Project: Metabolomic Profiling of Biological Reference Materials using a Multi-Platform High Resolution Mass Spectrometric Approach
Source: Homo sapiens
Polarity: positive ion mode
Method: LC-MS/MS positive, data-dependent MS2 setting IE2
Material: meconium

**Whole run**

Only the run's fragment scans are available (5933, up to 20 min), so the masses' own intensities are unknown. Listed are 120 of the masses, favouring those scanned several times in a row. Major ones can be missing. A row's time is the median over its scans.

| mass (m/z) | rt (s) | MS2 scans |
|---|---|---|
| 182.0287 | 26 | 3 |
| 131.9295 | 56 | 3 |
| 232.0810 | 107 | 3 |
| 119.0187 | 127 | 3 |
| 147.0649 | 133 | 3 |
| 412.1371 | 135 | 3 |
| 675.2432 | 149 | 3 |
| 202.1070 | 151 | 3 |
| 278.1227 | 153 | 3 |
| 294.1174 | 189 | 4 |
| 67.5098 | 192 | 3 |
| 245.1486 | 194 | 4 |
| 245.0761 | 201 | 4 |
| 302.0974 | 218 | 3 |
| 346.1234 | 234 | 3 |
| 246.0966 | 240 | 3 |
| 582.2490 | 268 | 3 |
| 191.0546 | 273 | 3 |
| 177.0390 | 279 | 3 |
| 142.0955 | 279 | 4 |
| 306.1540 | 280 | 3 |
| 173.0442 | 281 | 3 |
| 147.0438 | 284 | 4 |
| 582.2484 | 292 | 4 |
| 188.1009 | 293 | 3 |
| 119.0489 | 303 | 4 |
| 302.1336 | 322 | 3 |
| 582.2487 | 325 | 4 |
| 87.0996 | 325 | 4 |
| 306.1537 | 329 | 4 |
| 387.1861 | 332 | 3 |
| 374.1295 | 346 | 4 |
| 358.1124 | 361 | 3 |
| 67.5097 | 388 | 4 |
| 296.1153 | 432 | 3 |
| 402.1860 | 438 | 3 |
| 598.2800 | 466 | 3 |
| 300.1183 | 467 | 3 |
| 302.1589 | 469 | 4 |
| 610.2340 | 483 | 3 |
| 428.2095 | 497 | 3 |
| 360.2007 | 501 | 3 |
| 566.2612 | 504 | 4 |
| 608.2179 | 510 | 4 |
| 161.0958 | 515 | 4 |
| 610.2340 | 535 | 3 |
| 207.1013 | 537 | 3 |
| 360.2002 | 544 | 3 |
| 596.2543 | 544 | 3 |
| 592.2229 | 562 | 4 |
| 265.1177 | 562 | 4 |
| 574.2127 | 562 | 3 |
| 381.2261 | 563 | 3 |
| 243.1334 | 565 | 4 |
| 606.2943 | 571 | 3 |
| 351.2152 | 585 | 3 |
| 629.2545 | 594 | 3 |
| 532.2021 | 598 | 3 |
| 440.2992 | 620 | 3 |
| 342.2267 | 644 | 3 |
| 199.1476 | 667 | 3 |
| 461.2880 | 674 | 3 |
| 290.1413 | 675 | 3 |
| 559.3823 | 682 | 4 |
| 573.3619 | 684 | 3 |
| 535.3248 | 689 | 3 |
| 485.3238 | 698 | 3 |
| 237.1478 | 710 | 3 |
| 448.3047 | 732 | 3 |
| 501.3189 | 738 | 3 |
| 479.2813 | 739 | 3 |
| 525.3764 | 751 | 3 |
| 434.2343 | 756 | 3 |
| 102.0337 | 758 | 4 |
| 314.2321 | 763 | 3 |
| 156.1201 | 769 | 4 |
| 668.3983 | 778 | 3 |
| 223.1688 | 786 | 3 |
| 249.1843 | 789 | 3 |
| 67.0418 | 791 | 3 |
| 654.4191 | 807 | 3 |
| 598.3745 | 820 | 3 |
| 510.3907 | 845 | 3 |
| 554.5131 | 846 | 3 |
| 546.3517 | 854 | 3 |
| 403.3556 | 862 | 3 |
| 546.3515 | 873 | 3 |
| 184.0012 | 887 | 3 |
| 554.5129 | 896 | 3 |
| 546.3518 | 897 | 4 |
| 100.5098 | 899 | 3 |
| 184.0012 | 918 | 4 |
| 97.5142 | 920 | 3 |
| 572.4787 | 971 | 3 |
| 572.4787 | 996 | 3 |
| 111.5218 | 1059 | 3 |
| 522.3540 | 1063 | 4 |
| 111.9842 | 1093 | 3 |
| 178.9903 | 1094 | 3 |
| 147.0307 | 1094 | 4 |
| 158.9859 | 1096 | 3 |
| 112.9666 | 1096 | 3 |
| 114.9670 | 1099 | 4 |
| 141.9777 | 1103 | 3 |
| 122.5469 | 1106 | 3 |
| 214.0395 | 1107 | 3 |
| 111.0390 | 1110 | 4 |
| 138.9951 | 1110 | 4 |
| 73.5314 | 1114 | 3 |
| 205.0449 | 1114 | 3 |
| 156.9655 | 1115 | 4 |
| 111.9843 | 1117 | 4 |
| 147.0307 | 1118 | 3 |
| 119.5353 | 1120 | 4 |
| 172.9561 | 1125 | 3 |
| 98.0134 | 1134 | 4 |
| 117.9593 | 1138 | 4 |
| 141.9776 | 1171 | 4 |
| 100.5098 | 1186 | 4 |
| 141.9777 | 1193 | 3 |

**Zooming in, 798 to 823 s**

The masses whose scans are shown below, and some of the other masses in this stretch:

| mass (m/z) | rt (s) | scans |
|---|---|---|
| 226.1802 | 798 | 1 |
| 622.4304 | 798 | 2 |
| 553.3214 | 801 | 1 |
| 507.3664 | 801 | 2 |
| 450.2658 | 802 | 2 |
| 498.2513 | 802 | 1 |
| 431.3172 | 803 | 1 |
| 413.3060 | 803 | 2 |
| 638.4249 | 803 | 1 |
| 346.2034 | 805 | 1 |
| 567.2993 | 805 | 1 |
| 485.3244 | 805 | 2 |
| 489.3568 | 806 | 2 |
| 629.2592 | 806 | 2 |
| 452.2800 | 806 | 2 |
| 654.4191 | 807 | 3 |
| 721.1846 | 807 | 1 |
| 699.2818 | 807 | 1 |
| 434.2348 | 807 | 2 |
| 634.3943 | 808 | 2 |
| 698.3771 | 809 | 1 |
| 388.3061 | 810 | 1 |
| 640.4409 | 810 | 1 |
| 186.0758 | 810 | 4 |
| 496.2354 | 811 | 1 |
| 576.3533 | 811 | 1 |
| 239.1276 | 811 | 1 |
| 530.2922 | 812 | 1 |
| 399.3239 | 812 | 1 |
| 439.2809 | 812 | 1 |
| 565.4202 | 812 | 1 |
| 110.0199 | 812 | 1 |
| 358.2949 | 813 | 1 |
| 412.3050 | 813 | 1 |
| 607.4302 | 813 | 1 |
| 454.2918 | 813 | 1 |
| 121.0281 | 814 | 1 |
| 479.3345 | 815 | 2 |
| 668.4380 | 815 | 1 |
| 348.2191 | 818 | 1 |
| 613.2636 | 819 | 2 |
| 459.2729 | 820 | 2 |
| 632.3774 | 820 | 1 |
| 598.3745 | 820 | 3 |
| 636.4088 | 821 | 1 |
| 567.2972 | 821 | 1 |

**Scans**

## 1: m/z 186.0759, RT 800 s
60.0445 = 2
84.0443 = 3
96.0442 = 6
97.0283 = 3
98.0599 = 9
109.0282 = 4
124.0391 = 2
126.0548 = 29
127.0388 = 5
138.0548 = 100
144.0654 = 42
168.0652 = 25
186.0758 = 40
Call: Composition C8H12NO4+; not identified further. Class: Organooxygen compounds.
Fragment ions: m/z 186.0758 C8H12NO4+ (precursor); m/z 168.0652 C8H10NO3+ loss of H2O; m/z 144.0654 C6H10NO3+ loss of C2H2O; m/z 138.0548 C7H8NO2+ loss of CH4O2; m/z 127.0388 C6H7O3+ loss of C2H5NO; m/z 126.0548 C6H8NO2+ loss of C2H4O2; m/z 98.0599 C5H8NO+ loss of C3H4O3; m/z 96.0442 C5H6NO+ loss of C3H6O3

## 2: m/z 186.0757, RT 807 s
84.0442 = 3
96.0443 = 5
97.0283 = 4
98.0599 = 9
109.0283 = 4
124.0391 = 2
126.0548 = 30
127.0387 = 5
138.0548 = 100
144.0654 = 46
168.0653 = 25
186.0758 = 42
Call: Composition C8H12NO4+; not identified further. Class: Organooxygen compounds.
Fragment ions: m/z 186.0758 C8H12NO4+ (precursor); m/z 168.0653 C8H10NO3+ loss of H2O; m/z 144.0654 C6H10NO3+ loss of C2H2O; m/z 138.0548 C7H8NO2+ loss of CH4O2; m/z 127.0387 C6H7O3+ loss of C2H5NO; m/z 126.0548 C6H8NO2+ loss of C2H4O2; m/z 98.0599 C5H8NO+ loss of C3H4O3; m/z 96.0443 C5H6NO+ loss of C3H6O3

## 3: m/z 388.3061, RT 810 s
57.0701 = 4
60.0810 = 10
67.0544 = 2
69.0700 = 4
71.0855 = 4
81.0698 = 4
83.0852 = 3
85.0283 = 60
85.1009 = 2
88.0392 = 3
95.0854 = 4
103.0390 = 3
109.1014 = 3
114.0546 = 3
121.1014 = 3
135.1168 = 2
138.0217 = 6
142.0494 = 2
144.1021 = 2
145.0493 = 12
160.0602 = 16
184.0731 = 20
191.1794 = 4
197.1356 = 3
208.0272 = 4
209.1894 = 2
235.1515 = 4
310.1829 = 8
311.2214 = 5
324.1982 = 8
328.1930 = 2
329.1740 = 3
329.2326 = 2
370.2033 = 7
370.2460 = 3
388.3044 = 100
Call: Lipid: CAR 14:0;O (C21H41NO5, [M+H]+).
Fragment ions: m/z 388.3044 C21H42NO5+ (precursor); m/z 329.2326 C18H33O5+ loss of C3H9N; m/z 311.2214 C18H31O4+; m/z 191.1794 C14H23+; m/z 160.0602 C6H10NO4+; m/z 145.0493 C6H9O4+; m/z 121.1014 C9H13+; m/z 114.0546 C5H8NO2+; m/z 109.1014 C8H13+; m/z 103.0390 C4H7O3+; m/z 95.0854 C7H11+; m/z 88.0392 C3H6NO2+; m/z 85.0283 C4H5O2+; m/z 83.0852 C6H11+; m/z 81.0698 C6H9+; m/z 71.0855 C5H11+; m/z 69.0700 C5H9+; m/z 67.0544 C5H7+; m/z 60.0810 C3H10N+; m/z 57.0701 C4H9+

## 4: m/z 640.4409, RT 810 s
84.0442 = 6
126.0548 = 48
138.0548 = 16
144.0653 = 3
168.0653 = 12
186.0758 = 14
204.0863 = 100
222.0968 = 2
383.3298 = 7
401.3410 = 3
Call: C35H62NO9+; most likely C35H61NO9 as [M+H]+. No structure assigned. Class: Steroids and steroid derivatives.
Fragment ions: m/z 383.3298 C27H43O+; m/z 204.0863 C8H14NO5+; m/z 186.0758 C8H12NO4+; m/z 168.0653 C8H10NO3+; m/z 138.0548 C7H8NO2+; m/z 126.0548 C6H8NO2+; m/z 84.0442 C4H6NO+

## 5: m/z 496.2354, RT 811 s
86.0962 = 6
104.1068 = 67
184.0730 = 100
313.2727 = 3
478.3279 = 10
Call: Formula candidates: C25H38NO7S+, score 0.61. If C25H38NO7S+: fragments: 104.1068 C5H14NO+, 86.0962 C5H12N+.

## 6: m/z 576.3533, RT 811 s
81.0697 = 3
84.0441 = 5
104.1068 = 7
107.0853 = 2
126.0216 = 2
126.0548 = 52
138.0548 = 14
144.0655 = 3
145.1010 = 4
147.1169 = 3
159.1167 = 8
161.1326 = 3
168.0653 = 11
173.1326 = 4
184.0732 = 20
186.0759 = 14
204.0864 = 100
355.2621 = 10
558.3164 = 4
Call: Low-mass fragments fit 168.0653 C8H10NO3+, 159.1167 C12H15+, 138.0548 C7H8NO2+, 126.0548 C6H8NO2+, 104.1068 C5H14NO+, 84.0441 C4H6NO+. Formula candidates: C32H50NO8+, score 0.39.

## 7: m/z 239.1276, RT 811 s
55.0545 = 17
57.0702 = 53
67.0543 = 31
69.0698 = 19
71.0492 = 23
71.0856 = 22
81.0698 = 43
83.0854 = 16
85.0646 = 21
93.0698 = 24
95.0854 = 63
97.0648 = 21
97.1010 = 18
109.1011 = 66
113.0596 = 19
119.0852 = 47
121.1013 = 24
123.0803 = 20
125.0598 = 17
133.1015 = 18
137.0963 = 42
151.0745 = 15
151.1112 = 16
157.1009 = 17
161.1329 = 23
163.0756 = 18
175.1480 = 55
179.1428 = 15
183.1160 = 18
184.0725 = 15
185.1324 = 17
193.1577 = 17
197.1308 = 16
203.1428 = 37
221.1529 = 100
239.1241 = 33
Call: Ion formula probably C13H19O4+.
Fragment ions: m/z 163.0756 C10H11O2+ loss of C3H8O2; m/z 161.1329 C12H17+ loss of CH2O4; m/z 157.1009 C12H13+; m/z 151.1112 C10H15O+ loss of C3H4O3; m/z 151.0745 C9H11O2+ loss of C4H8O2; m/z 137.0963 C9H13O+; m/z 133.1015 C10H13+; m/z 125.0598 C7H9O2+; m/z 123.0803 C8H11O+; m/z 121.1013 C9H13+; m/z 119.0852 C9H11+; m/z 113.0596 C6H9O2+; m/z 109.1011 C8H13+; m/z 97.1010 C7H13+; m/z 97.0648 C6H9O+; m/z 95.0854 C7H11+; m/z 93.0698 C7H9+; m/z 85.0646 C5H9O+; m/z 83.0854 C6H11+; m/z 81.0698 C6H9+; m/z 71.0856 C5H11+; m/z 71.0492 C4H7O+; m/z 69.0698 C5H9+; m/z 67.0543 C5H7+; m/z 57.0702 C4H9+; m/z 55.0545 C4H7+

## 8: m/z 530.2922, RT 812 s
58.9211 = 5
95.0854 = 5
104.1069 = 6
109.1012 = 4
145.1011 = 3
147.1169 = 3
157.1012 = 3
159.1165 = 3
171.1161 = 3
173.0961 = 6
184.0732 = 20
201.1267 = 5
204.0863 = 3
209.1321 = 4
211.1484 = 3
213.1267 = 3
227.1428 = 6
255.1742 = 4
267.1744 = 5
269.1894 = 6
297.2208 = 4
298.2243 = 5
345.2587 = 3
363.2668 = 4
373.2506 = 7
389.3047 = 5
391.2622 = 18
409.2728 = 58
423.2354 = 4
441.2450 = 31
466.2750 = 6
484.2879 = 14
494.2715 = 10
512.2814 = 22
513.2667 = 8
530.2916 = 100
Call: Precursor loses NH3 to 513.2667, H2O to 512.2814, 2 H2O to 494.2715, CH2O2 to 484.2879. Formula candidates: C30H44NO5S+, score 0.53. If C30H44NO5S+: fragment formulas: 513.2667 C30H41O5S+, 512.2814 C30H42NO4S+, 494.2715 C30H40NO3S+, 484.2879 C29H42NO3S+, 441.2450 C27H37O3S+, 423.2354 C27H35O2S+, 409.2728 C27H37O3+, 391.2622 C27H35O2+, 389.3047 C25H41O3+, 373.2506 C27H33O+, 363.2668 C26H35O+, 297.2208 C21H29O+, 269.1894 C19H25O+, 267.1744 C19H23O+, 255.1742 C18H23O+, 227.1428 C16H19O+, 213.1267 C15H17O+, 211.1484 C16H19+, 209.1321 C16H17+, 204.0863 C8H14NO5+, 201.1267 C14H17O+, 173.0961 C12H13O+, 171.1161 C13H15+, 159.1165 C12H15+, 157.1012 C12H13+, 147.1169 C11H15+, 145.1011 C11H13+, 109.1012 C8H13+, 104.1069 C5H14NO+, 95.0854 C7H11+.

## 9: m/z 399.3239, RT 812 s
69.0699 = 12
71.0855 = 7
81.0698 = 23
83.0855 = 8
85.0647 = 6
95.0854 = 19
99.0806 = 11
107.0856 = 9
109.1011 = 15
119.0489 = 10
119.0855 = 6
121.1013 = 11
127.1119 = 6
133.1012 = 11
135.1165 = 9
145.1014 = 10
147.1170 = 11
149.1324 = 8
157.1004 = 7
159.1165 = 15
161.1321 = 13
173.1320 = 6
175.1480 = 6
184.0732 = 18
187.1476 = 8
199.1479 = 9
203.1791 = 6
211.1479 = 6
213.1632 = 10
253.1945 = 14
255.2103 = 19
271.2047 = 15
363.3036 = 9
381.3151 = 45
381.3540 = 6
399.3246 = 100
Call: Precursor loses 2 H2O to 363.3036. Low-mass fragments fit 173.1320 C13H17+, 161.1321 C12H17+, 159.1165 C12H15+, 157.1004 C12H13+, 149.1324 C11H17+, 147.1170 C11H15+, 145.1014 C11H13+, 135.1165 C10H15+, 133.1012 C10H13+, 127.1119 C8H15O+, 121.1013 C9H13+, 119.0855 C9H11+, 109.1011 C8H13+, 107.0856 C8H11+, 99.0806 C6H11O+, 95.0854 C7H11+, 85.0647 C5H9O+, 83.0855 C6H11+, 81.0698 C6H9+, 71.0855 C5H11+, 69.0699 C5H9+.

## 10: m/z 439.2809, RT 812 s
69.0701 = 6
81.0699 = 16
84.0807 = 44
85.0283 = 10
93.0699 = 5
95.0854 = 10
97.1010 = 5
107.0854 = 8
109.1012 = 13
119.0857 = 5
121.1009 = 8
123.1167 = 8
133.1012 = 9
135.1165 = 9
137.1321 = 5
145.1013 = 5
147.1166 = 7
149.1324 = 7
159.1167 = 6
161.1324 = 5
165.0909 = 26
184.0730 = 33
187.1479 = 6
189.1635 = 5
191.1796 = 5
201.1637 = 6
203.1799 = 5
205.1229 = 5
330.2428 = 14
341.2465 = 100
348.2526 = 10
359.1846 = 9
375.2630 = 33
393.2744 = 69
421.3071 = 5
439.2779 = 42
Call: Low-mass fragments fit 161.1324 C12H17+, 159.1167 C12H15+, 149.1324 C11H17+, 147.1166 C11H15+, 137.1321 C10H17+, 135.1165 C10H15+, 133.1012 C10H13+, 123.1167 C9H15+, 121.1009 C9H13+, 119.0857 C9H11+, 109.1012 C8H13+, 107.0854 C8H11+, 95.0854 C7H11+, 93.0699 C7H9+, 85.0283 C4H5O2+, 84.0807 C5H10N+, 81.0699 C6H9+, 69.0701 C5H9+. Formula candidates: C23H39N2O6+, score 0.11.

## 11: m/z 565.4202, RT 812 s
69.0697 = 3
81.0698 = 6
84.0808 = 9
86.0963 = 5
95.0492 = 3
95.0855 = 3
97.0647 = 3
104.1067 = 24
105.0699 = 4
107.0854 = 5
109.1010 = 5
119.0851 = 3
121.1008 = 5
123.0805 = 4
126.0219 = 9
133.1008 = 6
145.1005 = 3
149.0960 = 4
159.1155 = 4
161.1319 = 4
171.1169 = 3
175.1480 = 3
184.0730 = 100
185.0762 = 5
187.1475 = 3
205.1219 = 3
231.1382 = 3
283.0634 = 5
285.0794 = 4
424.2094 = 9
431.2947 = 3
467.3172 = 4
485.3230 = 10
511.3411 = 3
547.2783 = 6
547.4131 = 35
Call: Low-mass fragments fit 133.1008 C10H13+, 121.1008 C9H13+, 109.1010 C8H13+, 107.0854 C8H11+, 104.1067 C5H14NO+, 84.0808 C5H10N+, 81.0698 C6H9+.

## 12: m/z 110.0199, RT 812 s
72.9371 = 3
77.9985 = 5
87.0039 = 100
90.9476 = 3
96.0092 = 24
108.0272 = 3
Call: Likely inorganic or metal-containing ion.

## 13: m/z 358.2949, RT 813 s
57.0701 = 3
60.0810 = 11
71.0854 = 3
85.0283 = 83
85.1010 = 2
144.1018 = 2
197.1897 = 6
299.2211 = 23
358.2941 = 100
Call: Lipid: CAR 13:0 (C20H39NO4, [M+H]+). The spectrum gives chain length, not branching or attachment site.
Fragment ions: m/z 358.2941 C20H40NO4+ (precursor); m/z 299.2211 C17H31O4+ loss of C3H9N; m/z 197.1897 C13H25O+; m/z 85.0283 C4H5O2+; m/z 60.0810 C3H10N+

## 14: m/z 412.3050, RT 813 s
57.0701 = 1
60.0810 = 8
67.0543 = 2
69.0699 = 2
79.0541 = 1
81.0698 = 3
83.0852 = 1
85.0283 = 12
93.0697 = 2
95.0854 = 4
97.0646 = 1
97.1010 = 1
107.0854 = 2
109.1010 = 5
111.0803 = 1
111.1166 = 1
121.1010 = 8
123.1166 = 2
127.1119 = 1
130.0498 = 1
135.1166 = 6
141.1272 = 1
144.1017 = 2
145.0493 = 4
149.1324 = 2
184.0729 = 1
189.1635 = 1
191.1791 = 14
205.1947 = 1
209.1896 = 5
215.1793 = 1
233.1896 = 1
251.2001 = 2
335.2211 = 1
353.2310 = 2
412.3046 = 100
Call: [M+H]+ of CAR 16:2;O, C23H41NO5 (rule-based lipid annotation). Only the carbons, unsaturation and extra oxygens of the chain are known.
Fragment ions: m/z 412.3046 C23H42NO5+ (precursor); m/z 353.2310 C20H33O5+ loss of C3H9N; m/z 335.2211 C20H31O4+; m/z 251.2001 C16H27O2+; m/z 233.1896 C16H25O+; m/z 215.1793 C16H23+; m/z 209.1896 C14H25O+; m/z 205.1947 C15H25+; m/z 191.1791 C14H23+; m/z 189.1635 C14H21+; m/z 149.1324 C11H17+; m/z 145.0493 C6H9O4+; m/z 144.1017 C7H14NO2+; m/z 135.1166 C10H15+; m/z 130.0498 C5H8NO3+; m/z 123.1166 C9H15+; m/z 121.1010 C9H13+; m/z 111.1166 C8H15+; m/z 111.0803 C7H11O+; m/z 109.1010 C8H13+; m/z 107.0854 C8H11+; m/z 97.1010 C7H13+; m/z 97.0646 C6H9O+; m/z 95.0854 C7H11+; m/z 93.0697 C7H9+; m/z 85.0283 C4H5O2+; m/z 83.0852 C6H11+; m/z 81.0698 C6H9+; m/z 79.0541 C6H7+; m/z 69.0699 C5H9+; m/z 67.0543 C5H7+; m/z 60.0810 C3H10N+; m/z 57.0701 C4H9+

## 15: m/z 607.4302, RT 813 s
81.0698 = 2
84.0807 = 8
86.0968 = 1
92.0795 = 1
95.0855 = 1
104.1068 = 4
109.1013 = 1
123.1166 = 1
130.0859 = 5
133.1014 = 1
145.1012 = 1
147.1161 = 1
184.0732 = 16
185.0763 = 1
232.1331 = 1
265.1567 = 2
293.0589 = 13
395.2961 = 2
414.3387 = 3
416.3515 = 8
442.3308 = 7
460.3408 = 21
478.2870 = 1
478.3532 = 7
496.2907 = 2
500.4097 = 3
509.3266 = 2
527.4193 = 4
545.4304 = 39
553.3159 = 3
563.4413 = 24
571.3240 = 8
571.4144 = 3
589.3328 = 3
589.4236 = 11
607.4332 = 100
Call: Formula C34H58N2O7 ([M+H]+), rings plus double bonds: 7. No structure assigned.
Fragment ions: m/z 607.4332 C34H59N2O7+ (precursor); m/z 563.4413 C33H59N2O5+ loss of CO2; m/z 545.4304 C33H57N2O4+ loss of CH2O3; m/z 527.4193 C33H55N2O3+ loss of CH4O4; m/z 500.4097 C32H54NO3+; m/z 478.3532 C28H48NO5+; m/z 460.3408 C28H46NO4+; m/z 442.3308 C28H44NO3+; m/z 416.3515 C27H46NO2+; m/z 130.0859 C6H12NO2+; m/z 104.1068 C5H14NO+; m/z 84.0807 C5H10N+; m/z 81.0698 C6H9+

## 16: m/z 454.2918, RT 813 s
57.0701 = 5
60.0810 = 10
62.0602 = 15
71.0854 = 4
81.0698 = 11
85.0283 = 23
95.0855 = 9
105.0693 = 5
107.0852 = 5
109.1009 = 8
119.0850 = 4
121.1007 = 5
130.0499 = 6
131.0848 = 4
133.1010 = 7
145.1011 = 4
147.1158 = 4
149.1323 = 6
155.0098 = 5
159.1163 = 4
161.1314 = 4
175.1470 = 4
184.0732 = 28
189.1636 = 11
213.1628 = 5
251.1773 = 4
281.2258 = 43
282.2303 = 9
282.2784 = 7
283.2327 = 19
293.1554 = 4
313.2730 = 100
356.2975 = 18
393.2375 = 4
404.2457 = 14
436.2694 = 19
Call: Composition C21H45NO7P+; not identified further. Class: Glycerophospholipids.
Fragment ions: m/z 313.2730 C19H37O3+; m/z 282.2784 C18H36NO+; m/z 251.1773 C12H28O3P+; m/z 213.1628 C16H21+; m/z 189.1636 C14H21+; m/z 184.0732 C5H15NO4P+; m/z 175.1470 C13H19+; m/z 161.1314 C12H17+; m/z 159.1163 C12H15+; m/z 155.0098 C3H8O5P+; m/z 149.1323 C11H17+; m/z 147.1158 C11H15+; m/z 145.1011 C11H13+; m/z 133.1010 C10H13+; m/z 130.0499 C5H8NO3+; m/z 121.1007 C9H13+; m/z 119.0850 C9H11+; m/z 109.1009 C8H13+; m/z 107.0852 C8H11+; m/z 105.0693 C8H9+; m/z 95.0855 C7H11+; m/z 85.0283 C4H5O2+; m/z 81.0698 C6H9+; m/z 71.0854 C5H11+; m/z 62.0602 C2H8NO+; m/z 60.0810 C3H10N+; m/z 57.0701 C4H9+

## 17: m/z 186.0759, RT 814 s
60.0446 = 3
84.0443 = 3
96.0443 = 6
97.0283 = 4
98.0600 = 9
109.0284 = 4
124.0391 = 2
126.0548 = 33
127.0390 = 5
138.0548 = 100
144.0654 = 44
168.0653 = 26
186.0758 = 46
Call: Composition C8H12NO4+; not identified further. Class: Organooxygen compounds.
Fragment ions: m/z 186.0758 C8H12NO4+ (precursor); m/z 168.0653 C8H10NO3+ loss of H2O; m/z 144.0654 C6H10NO3+ loss of C2H2O; m/z 138.0548 C7H8NO2+ loss of CH4O2; m/z 127.0390 C6H7O3+ loss of C2H5NO; m/z 126.0548 C6H8NO2+ loss of C2H4O2; m/z 109.0284 C6H5O2+ loss of C2H7NO2; m/z 98.0600 C5H8NO+ loss of C3H4O3; m/z 97.0283 C5H5O2+ loss of C3H7NO2; m/z 96.0443 C5H6NO+ loss of C3H6O3

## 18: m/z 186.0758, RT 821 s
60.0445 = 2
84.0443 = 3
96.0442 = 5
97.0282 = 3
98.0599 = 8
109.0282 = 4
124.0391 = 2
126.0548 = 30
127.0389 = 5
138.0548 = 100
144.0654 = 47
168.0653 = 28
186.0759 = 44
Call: Composition C8H12NO4+; not identified further. Class: Organooxygen compounds.
Fragment ions: m/z 186.0759 C8H12NO4+ (precursor); m/z 168.0653 C8H10NO3+ loss of H2O; m/z 144.0654 C6H10NO3+ loss of C2H2O; m/z 138.0548 C7H8NO2+ loss of CH4O2; m/z 127.0389 C6H7O3+ loss of C2H5NO; m/z 126.0548 C6H8NO2+ loss of C2H4O2; m/z 109.0282 C6H5O2+ loss of C2H7NO2; m/z 98.0599 C5H8NO+ loss of C3H4O3; m/z 96.0442 C5H6NO+ loss of C3H6O3

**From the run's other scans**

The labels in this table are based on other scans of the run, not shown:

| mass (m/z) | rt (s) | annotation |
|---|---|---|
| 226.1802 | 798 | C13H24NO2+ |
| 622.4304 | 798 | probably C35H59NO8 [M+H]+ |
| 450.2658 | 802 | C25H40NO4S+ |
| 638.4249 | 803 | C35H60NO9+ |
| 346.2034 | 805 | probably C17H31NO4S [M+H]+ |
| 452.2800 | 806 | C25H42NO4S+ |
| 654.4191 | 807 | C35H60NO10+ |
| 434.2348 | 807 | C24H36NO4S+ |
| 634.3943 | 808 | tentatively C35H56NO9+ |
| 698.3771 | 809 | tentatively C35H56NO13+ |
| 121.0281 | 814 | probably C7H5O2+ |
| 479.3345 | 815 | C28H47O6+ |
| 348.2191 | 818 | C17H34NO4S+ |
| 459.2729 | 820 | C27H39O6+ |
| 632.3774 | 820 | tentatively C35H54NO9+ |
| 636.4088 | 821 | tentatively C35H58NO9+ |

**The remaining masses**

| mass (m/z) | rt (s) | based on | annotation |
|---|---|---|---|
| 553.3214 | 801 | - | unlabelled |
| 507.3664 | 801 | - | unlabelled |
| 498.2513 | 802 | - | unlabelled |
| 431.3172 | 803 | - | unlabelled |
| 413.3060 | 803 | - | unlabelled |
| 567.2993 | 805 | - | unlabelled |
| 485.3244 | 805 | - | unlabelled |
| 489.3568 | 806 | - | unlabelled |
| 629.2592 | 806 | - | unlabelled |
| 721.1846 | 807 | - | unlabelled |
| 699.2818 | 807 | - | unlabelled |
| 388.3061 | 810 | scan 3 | CAR 14:0;O, C21H41NO5 [M+H]+ |
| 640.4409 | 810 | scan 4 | probably C35H61NO9 [M+H]+ |
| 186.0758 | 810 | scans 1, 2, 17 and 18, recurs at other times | C8H12NO4+ (perhaps background, or a peak's tail) |
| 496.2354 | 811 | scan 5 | unlabelled |
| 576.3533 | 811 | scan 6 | unlabelled |
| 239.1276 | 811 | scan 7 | tentatively C13H19O4+ |
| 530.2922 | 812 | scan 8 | unlabelled |
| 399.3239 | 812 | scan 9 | unlabelled |
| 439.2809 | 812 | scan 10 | unlabelled |
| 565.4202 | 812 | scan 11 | unlabelled |
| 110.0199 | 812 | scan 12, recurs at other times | probably an inorganic or metal-containing ion (perhaps background, or a peak's tail) |
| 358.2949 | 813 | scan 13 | CAR 13:0, C20H39NO4 [M+H]+ |
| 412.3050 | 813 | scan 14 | CAR 16:2;O, C23H41NO5 [M+H]+ |
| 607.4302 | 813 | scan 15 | probably C34H58N2O7 [M+H]+ |
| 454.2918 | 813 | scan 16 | C21H45NO7P+ |
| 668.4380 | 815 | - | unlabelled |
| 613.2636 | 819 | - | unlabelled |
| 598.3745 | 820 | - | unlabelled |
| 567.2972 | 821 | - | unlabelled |